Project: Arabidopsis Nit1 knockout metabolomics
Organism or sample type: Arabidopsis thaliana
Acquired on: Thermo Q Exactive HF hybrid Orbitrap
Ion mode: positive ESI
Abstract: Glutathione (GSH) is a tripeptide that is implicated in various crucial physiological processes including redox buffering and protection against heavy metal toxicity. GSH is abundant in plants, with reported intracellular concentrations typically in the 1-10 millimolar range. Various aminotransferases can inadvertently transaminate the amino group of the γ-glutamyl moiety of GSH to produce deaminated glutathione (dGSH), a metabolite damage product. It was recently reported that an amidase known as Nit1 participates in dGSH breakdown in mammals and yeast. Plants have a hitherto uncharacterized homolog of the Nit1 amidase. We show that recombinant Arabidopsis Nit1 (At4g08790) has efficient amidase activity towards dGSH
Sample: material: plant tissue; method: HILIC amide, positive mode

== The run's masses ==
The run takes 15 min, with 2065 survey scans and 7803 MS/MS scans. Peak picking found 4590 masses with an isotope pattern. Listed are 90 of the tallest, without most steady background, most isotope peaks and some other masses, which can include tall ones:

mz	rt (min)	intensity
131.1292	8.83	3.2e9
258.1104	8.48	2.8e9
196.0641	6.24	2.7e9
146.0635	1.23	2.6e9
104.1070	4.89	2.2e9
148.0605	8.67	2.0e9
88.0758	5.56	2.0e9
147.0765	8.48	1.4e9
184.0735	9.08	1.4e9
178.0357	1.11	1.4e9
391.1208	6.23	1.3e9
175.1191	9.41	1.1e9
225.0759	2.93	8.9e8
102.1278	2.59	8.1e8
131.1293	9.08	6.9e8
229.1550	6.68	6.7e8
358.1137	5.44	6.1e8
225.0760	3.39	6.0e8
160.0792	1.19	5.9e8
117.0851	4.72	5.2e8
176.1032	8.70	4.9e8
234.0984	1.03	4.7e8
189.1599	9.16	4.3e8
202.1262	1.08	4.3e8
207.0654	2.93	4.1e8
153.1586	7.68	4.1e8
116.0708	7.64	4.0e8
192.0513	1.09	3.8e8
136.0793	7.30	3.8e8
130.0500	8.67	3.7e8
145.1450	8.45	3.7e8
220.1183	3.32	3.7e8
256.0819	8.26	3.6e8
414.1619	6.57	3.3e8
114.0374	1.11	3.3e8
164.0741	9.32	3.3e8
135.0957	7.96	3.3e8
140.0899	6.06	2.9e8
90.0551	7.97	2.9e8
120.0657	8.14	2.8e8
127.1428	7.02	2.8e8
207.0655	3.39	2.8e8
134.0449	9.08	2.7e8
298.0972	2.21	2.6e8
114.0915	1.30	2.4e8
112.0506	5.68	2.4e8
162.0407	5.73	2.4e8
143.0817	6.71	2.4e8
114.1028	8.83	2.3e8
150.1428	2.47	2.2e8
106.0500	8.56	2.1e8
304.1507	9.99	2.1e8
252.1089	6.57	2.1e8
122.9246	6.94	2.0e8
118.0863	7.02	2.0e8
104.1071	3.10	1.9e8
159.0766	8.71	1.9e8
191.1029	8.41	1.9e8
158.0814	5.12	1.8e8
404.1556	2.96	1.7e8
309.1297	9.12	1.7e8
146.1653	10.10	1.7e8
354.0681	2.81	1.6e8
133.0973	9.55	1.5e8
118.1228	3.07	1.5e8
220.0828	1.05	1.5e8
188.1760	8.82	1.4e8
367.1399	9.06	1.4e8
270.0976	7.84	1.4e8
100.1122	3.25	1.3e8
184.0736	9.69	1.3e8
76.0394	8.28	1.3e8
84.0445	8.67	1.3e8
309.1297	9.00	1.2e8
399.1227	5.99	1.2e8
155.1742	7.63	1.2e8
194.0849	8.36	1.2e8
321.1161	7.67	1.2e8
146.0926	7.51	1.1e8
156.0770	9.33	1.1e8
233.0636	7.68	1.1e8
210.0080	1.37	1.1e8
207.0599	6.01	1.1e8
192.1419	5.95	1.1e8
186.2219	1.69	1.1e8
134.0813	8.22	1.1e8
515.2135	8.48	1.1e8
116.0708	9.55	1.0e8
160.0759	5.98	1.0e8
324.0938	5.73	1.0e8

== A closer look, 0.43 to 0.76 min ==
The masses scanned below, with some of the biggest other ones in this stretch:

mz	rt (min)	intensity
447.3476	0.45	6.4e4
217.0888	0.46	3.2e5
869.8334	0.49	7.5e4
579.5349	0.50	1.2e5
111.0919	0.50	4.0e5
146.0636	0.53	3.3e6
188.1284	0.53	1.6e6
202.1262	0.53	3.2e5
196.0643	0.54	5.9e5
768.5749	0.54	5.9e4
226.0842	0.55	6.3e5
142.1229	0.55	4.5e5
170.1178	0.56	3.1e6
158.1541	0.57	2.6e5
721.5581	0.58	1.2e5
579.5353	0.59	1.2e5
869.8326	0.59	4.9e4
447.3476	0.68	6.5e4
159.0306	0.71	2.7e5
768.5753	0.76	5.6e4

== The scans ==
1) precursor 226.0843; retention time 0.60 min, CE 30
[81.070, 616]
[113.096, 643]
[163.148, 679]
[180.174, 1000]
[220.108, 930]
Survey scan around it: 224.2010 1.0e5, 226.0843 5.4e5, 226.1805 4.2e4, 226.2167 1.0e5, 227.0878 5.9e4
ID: Ion formula C9H17KNO3+; adduct and structure open. Another ion of the same compound would help confirm this.

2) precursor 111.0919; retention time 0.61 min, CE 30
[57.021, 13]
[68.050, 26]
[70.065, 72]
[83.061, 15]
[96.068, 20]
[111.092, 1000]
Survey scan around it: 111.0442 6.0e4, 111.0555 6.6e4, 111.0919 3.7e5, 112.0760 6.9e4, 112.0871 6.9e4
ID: Ion formula C6H11N2+; adduct and structure open. Confidence 1.00.
Annotated peaks:
111.092 precursor
83.061 C4H7N2+ loss of C2H4
70.065 C4H8N+ loss of C2H3N
68.050 C4H6N+ loss of C2H5N

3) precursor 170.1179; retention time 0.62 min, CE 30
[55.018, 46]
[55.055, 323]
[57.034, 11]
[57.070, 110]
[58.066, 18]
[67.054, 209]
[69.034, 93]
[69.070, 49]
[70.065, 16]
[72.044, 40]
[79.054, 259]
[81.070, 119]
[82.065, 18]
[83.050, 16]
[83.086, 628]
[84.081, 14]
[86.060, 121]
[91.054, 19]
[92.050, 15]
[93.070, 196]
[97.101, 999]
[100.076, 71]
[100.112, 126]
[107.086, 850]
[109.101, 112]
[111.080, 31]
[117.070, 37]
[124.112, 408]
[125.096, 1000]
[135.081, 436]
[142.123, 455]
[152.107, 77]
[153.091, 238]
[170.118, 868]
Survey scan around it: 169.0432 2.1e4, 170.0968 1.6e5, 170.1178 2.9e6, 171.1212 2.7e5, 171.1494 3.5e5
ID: Ion formula C9H16NO2+; adduct and structure open. Confidence 1.00.
Annotated peaks:
170.118 precursor
153.091 C9H13O2+ loss of NH3
152.107 C9H14NO+ loss of H2O
142.123 C8H16NO+ loss of CO
135.081 C9H11O+ loss of H2O + NH3
125.096 C8H13O+ loss of CH3NO
124.112 C8H14N+ loss of CH2O2
109.101 C8H13+ loss of CH3NO2
107.086 C8H11+ loss of CH5NO2
100.112 C6H14N+ loss of C3H2O2
100.076 C5H10NO+ loss of C4H6O
97.101 C7H13+ loss of C2H3NO2
93.070 C7H9+ loss of C2H7NO2
86.060 C4H8NO+ loss of C5H8O
83.086 C6H11+ loss of C3H5NO2
81.070 C6H9+ loss of C3H7NO2
79.054 C6H7+ loss of C3H9NO2
69.070 C5H9+ loss of C4H7NO2
69.034 C4H5O+ loss of C5H11NO
67.054 C5H7+ loss of C4H9NO2
57.070 C4H9+ loss of C5H7NO2
55.055 C4H7+ loss of C5H9NO2
55.018 C3H3O+ loss of C6H13NO

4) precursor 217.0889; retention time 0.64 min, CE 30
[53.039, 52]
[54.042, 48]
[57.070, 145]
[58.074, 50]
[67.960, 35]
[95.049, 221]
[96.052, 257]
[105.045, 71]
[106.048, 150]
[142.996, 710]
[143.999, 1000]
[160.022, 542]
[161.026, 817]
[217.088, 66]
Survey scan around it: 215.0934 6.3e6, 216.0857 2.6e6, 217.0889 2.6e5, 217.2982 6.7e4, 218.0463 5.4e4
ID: Probably not a sample metabolite as such: magnesium adduct ion, MgC4H16N3O4Na+. Confidence 0.55.

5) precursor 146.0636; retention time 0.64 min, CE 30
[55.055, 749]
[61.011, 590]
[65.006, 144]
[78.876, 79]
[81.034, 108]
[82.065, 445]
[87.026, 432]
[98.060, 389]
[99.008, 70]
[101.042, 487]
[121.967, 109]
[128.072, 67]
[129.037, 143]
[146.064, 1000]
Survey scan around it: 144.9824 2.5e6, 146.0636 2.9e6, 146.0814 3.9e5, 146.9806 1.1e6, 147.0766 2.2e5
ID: Ion formula C6H12NOS+; adduct and structure open. Confidence 1.00.
Annotated peaks:
146.064 precursor
129.037 C6H9OS+ loss of NH3
101.042 C5H9S+ loss of CH3NO
98.060 C5H8NO+ loss of CH4S
87.026 C4H7S+ loss of C2H5NO
82.065 C5H8N+ loss of CH4OS
81.034 C5H5O+
65.006 CH5OS+ loss of C5H7N
61.011 C2H5S+ loss of C4H7NO
55.055 C4H7+ loss of C2H5NOS

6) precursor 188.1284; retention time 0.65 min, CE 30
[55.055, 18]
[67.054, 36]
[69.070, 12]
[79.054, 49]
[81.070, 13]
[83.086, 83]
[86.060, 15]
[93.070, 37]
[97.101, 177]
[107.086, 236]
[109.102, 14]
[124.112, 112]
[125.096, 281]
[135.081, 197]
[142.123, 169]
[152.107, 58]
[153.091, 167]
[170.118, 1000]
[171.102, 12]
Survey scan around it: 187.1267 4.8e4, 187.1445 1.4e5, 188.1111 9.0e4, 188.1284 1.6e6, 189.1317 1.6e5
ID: Likely formula C9H17NO3 ([M+H]+, ion C9H18NO3+). Confidence 0.98. Class: Fatty Acyls.
Possible structures for C9H17NO3 [M+H]+ (probability):
9-amino-9-oxononanoic acid, NC(=O)CCCCCCCC(=O)O 0.35
8-amino-7-oxononanoic acid, CC(N)C(=O)CCCCCC(=O)O 0.07
8-amino-2-methyl-8-oxooctanoic acid, CC(CCCCCC(N)=O)C(=O)O 0.05
something else 0.53
Annotated peaks:
170.118 C9H16NO2+ loss of H2O
153.091 C9H13O2+ loss of H2O + NH3
152.107 C9H14NO+ loss of 2 H2O
142.123 C8H16NO+ loss of CH2O2
135.081 C9H11O+ loss of 2 H2O + NH3
125.096 C8H13O+ loss of CH5NO2
124.112 C8H14N+ loss of CH2O2 + H2O
107.086 C8H11+
97.101 C7H13+ loss of C2H5NO3
83.086 C6H11+ loss of C3H7NO3
79.054 C6H7+

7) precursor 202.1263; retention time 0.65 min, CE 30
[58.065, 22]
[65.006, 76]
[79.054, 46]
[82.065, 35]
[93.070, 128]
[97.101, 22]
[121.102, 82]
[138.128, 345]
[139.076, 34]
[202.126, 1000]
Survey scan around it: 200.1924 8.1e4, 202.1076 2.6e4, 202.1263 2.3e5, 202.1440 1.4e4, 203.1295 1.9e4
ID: 9-methanesulfinylnonanenitrile, C[S+]([O-])CCCCCCCCC#N or a close isomer (C10H19NOS, [M+H]+). Confidence 0.90. Class: Sulfoxides.
Possible structures for C10H19NOS [M+H]+ (probability):
9-methanesulfinylnonanenitrile, C[S+]([O-])CCCCCCCCC#N 0.46
something else 0.54
Annotated peaks:
202.126 precursor
138.128 C9H16N+ loss of CH4OS
121.102 C9H13+
97.101 C7H13+ loss of C3H7NOS
93.070 C7H9+
82.065 C5H8N+ loss of C5H12OS
79.054 C6H7+
65.006 CH5OS+ loss of C9H15N
58.065 C3H8N+ loss of C7H12OS

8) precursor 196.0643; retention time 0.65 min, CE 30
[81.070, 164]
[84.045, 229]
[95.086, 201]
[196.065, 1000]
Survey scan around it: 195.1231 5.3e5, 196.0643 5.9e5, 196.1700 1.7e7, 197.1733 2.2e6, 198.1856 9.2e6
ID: Likely MES, O=S(=O)(O)CCN1CCOCC1 (C6H13NO4S, [M+H]+). This scan alone may not settle the call. Confidence 0.88. The spectrum may be mixed.
Possible structures for C6H13NO4S [M+H]+ (probability):
MES, O=S(=O)(O)CCN1CCOCC1 0.88
something else 0.12
Annotated peaks:
196.065 precursor
84.045 C4H6NO+
81.070 C6H9+

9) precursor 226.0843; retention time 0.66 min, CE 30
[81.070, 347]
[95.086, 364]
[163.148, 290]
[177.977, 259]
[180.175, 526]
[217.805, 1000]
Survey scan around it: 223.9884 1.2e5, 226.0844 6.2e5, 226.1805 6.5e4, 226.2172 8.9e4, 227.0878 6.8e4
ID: Ion formula C9H17KNO3+; adduct and structure open. Another ion of the same compound would help confirm this.

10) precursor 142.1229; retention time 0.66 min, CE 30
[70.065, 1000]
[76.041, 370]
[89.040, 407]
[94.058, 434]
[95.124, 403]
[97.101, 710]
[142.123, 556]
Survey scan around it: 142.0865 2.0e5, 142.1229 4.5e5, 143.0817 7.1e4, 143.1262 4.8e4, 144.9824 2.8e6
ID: Ion formula C8H16NO+; adduct and structure open. Confidence 0.98.
Possible structures for C8H17NO2 [M+H-H2O]+ (probability):
2-aminooctanoic acid, CCCCCCC(N)C(=O)O 0.12
something else 0.88
Annotated peaks:
142.123 precursor
97.101 C7H13+ loss of CH3NO
70.065 C4H8N+ loss of C4H8O

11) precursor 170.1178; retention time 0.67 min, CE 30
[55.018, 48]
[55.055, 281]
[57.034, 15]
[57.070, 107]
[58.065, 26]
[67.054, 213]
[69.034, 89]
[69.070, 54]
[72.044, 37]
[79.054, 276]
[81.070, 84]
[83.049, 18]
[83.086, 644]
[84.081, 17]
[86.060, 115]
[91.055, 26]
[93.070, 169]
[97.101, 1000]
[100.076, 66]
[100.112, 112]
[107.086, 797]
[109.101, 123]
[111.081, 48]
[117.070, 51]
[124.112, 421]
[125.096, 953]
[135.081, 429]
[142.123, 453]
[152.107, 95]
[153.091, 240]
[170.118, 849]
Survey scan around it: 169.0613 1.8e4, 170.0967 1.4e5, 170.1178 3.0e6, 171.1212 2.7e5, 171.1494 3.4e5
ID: Ion formula C9H16NO2+; adduct and structure open. Confidence 1.00.
Annotated peaks:
170.118 precursor
153.091 C9H13O2+ loss of NH3
152.107 C9H14NO+ loss of H2O
142.123 C8H16NO+ loss of CO
135.081 C9H11O+ loss of H2O + NH3
125.096 C8H13O+ loss of CH3NO
124.112 C8H14N+ loss of CH2O2
117.070 C9H9+ loss of 2 H2O + NH3
111.081 C7H11O+ loss of C2H5NO
109.101 C8H13+ loss of CH3NO2
107.086 C8H11+ loss of CH5NO2
100.112 C6H14N+ loss of C3H2O2
100.076 C5H10NO+ loss of C4H6O
97.101 C7H13+ loss of C2H3NO2
93.070 C7H9+ loss of C2H7NO2
86.060 C4H8NO+ loss of C5H8O
83.086 C6H11+ loss of C3H5NO2
81.070 C6H9+ loss of C3H7NO2
79.054 C6H7+ loss of C3H9NO2
69.070 C5H9+ loss of C4H7NO2
69.034 C4H5O+ loss of C5H11NO
67.054 C5H7+ loss of C4H9NO2
57.070 C4H9+ loss of C5H7NO2
55.055 C4H7+ loss of C5H9NO2
55.018 C3H3O+ loss of C6H13NO

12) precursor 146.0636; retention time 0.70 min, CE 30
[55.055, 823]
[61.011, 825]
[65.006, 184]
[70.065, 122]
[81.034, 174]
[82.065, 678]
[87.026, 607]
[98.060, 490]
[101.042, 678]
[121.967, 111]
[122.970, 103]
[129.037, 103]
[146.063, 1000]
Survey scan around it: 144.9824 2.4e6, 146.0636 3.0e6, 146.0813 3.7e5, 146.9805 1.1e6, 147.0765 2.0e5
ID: Ion formula C6H12NOS+; adduct and structure open. Confidence 1.00.
Annotated peaks:
146.063 precursor
129.037 C6H9OS+ loss of NH3
101.042 C5H9S+ loss of CH3NO
98.060 C5H8NO+ loss of CH4S
87.026 C4H7S+ loss of C2H5NO
82.065 C5H8N+ loss of CH4OS
81.034 C5H5O+
70.065 C4H8N+ loss of C2H4OS
65.006 CH5OS+ loss of C5H7N
61.011 C2H5S+ loss of C4H7NO
55.055 C4H7+ loss of C2H5NOS

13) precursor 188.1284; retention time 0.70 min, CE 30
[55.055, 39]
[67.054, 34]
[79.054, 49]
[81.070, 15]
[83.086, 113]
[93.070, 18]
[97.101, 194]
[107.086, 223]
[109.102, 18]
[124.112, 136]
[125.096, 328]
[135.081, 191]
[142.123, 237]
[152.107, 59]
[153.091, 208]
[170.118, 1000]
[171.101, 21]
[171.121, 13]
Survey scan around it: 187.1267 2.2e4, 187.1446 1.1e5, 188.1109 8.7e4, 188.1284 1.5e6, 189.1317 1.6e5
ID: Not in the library, but it fragments like Azelaic acid (O=C(O)CCCCCCCC(=O)O) offset by -0.9840 = +HN -O. (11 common, 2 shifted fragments) That gives C9H17NO3 ([M+H]+). Most simply O replaced by NH (such as acid to amide), position undetermined. The scaffold is a hypothesis.
Annotated peaks:
171.101 C9H15O3+ loss of NH3
170.118 C9H16NO2+ loss of H2O
153.091 C9H13O2+ loss of H2O + NH3
152.107 C9H14NO+ loss of 2 H2O
142.123 C8H16NO+ loss of CH2O2
135.081 C9H11O+ loss of 2 H2O + NH3
125.096 C8H13O+ loss of CH5NO2
124.112 C8H14N+ loss of CH2O2 + H2O
109.102 C8H13+ loss of CH5NO3
107.086 C8H11+
97.101 C7H13+ loss of C2H5NO3
93.070 C7H9+
83.086 C6H11+ loss of C3H7NO3
81.070 C6H9+ loss of C3H9NO3
79.054 C6H7+
67.054 C5H7+ loss of C4H11NO3
55.055 C4H7+ loss of C5H11NO3

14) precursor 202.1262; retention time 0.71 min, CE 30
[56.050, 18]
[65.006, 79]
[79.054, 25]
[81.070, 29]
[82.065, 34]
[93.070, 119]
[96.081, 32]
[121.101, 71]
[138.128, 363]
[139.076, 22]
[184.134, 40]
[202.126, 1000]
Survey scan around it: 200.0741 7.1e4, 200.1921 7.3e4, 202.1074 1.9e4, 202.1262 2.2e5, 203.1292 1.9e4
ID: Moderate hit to 9-methanesulfinylnonanenitrile, O=S(C)CCCCCCCCC#N; C10H19NOS as [M+H]+. The formula is firmer than the structure.
Annotated peaks:
202.126 precursor
138.128 C9H16N+ loss of CH4OS
121.101 C9H13+
96.081 C6H10N+ loss of C4H10OS
93.070 C7H9+
82.065 C5H8N+ loss of C5H12OS
81.070 C6H9+ loss of C4H11NOS
79.054 C6H7+

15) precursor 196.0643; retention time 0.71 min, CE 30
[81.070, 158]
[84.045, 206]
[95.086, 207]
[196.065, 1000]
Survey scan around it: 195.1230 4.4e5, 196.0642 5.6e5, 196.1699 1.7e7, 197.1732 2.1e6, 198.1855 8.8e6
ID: Ion formula probably C6H14NO4S+. This scan alone may not settle the call. Confidence 0.87. The spectrum may be mixed.
Annotated peaks:
196.065 precursor
84.045 C4H6NO+
81.070 C6H9+

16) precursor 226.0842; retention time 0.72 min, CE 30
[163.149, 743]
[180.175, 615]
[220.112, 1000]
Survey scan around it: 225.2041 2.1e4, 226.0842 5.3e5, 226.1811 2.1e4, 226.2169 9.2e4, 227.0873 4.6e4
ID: Ion formula C9H17KNO3+; adduct and structure open. Another ion of the same compound would help confirm this.

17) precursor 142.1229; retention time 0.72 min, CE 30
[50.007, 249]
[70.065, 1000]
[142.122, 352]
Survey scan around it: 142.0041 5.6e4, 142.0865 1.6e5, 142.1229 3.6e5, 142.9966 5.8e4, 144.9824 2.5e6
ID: Ion formula C8H16NO+; adduct and structure open. This scan alone may not settle the call. Confidence 0.97.
Annotated peaks:
142.122 precursor
70.065 C4H8N+ loss of C4H8O

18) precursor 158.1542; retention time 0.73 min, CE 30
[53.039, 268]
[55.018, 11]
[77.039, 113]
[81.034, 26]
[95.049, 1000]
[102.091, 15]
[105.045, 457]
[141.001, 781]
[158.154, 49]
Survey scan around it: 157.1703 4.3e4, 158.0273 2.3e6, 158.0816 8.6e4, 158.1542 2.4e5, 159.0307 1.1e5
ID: Ion formula probably C9H20NO+. The call may need more than this one scan. Some main peaks are unassigned, so the spectrum may be mixed. The spectrum may be mixed.

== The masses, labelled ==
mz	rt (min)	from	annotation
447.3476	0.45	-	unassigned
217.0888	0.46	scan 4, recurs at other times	probably a magnesium adduct ion (perhaps background, or a peak's tail)
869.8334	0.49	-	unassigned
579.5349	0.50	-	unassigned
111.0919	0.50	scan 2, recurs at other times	C6H11N2+ (perhaps background, or a peak's tail)
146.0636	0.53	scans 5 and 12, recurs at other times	C6H12NOS+ (perhaps background, or a peak's tail)
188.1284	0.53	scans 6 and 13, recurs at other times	probably C9H17NO3 [M+H]+ (perhaps background, or a peak's tail)
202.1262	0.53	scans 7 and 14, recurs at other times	9-methanesulfinylnonanenitrile or an isomer, C10H19NOS [M+H]+ (perhaps background, or a peak's tail)
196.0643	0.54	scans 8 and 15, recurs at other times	likely MES, C6H13NO4S [M+H]+ (the spectrum may be mixed), usually a lab contaminant (perhaps background, or a peak's tail)
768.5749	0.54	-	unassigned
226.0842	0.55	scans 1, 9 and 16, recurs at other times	probably C9H17KNO3+ (perhaps background, or a peak's tail)
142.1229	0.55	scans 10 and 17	C8H16NO+
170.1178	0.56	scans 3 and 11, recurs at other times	C9H16NO2+ (perhaps background, or a peak's tail)
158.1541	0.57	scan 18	tentatively C9H20NO+ (the spectrum may be mixed)
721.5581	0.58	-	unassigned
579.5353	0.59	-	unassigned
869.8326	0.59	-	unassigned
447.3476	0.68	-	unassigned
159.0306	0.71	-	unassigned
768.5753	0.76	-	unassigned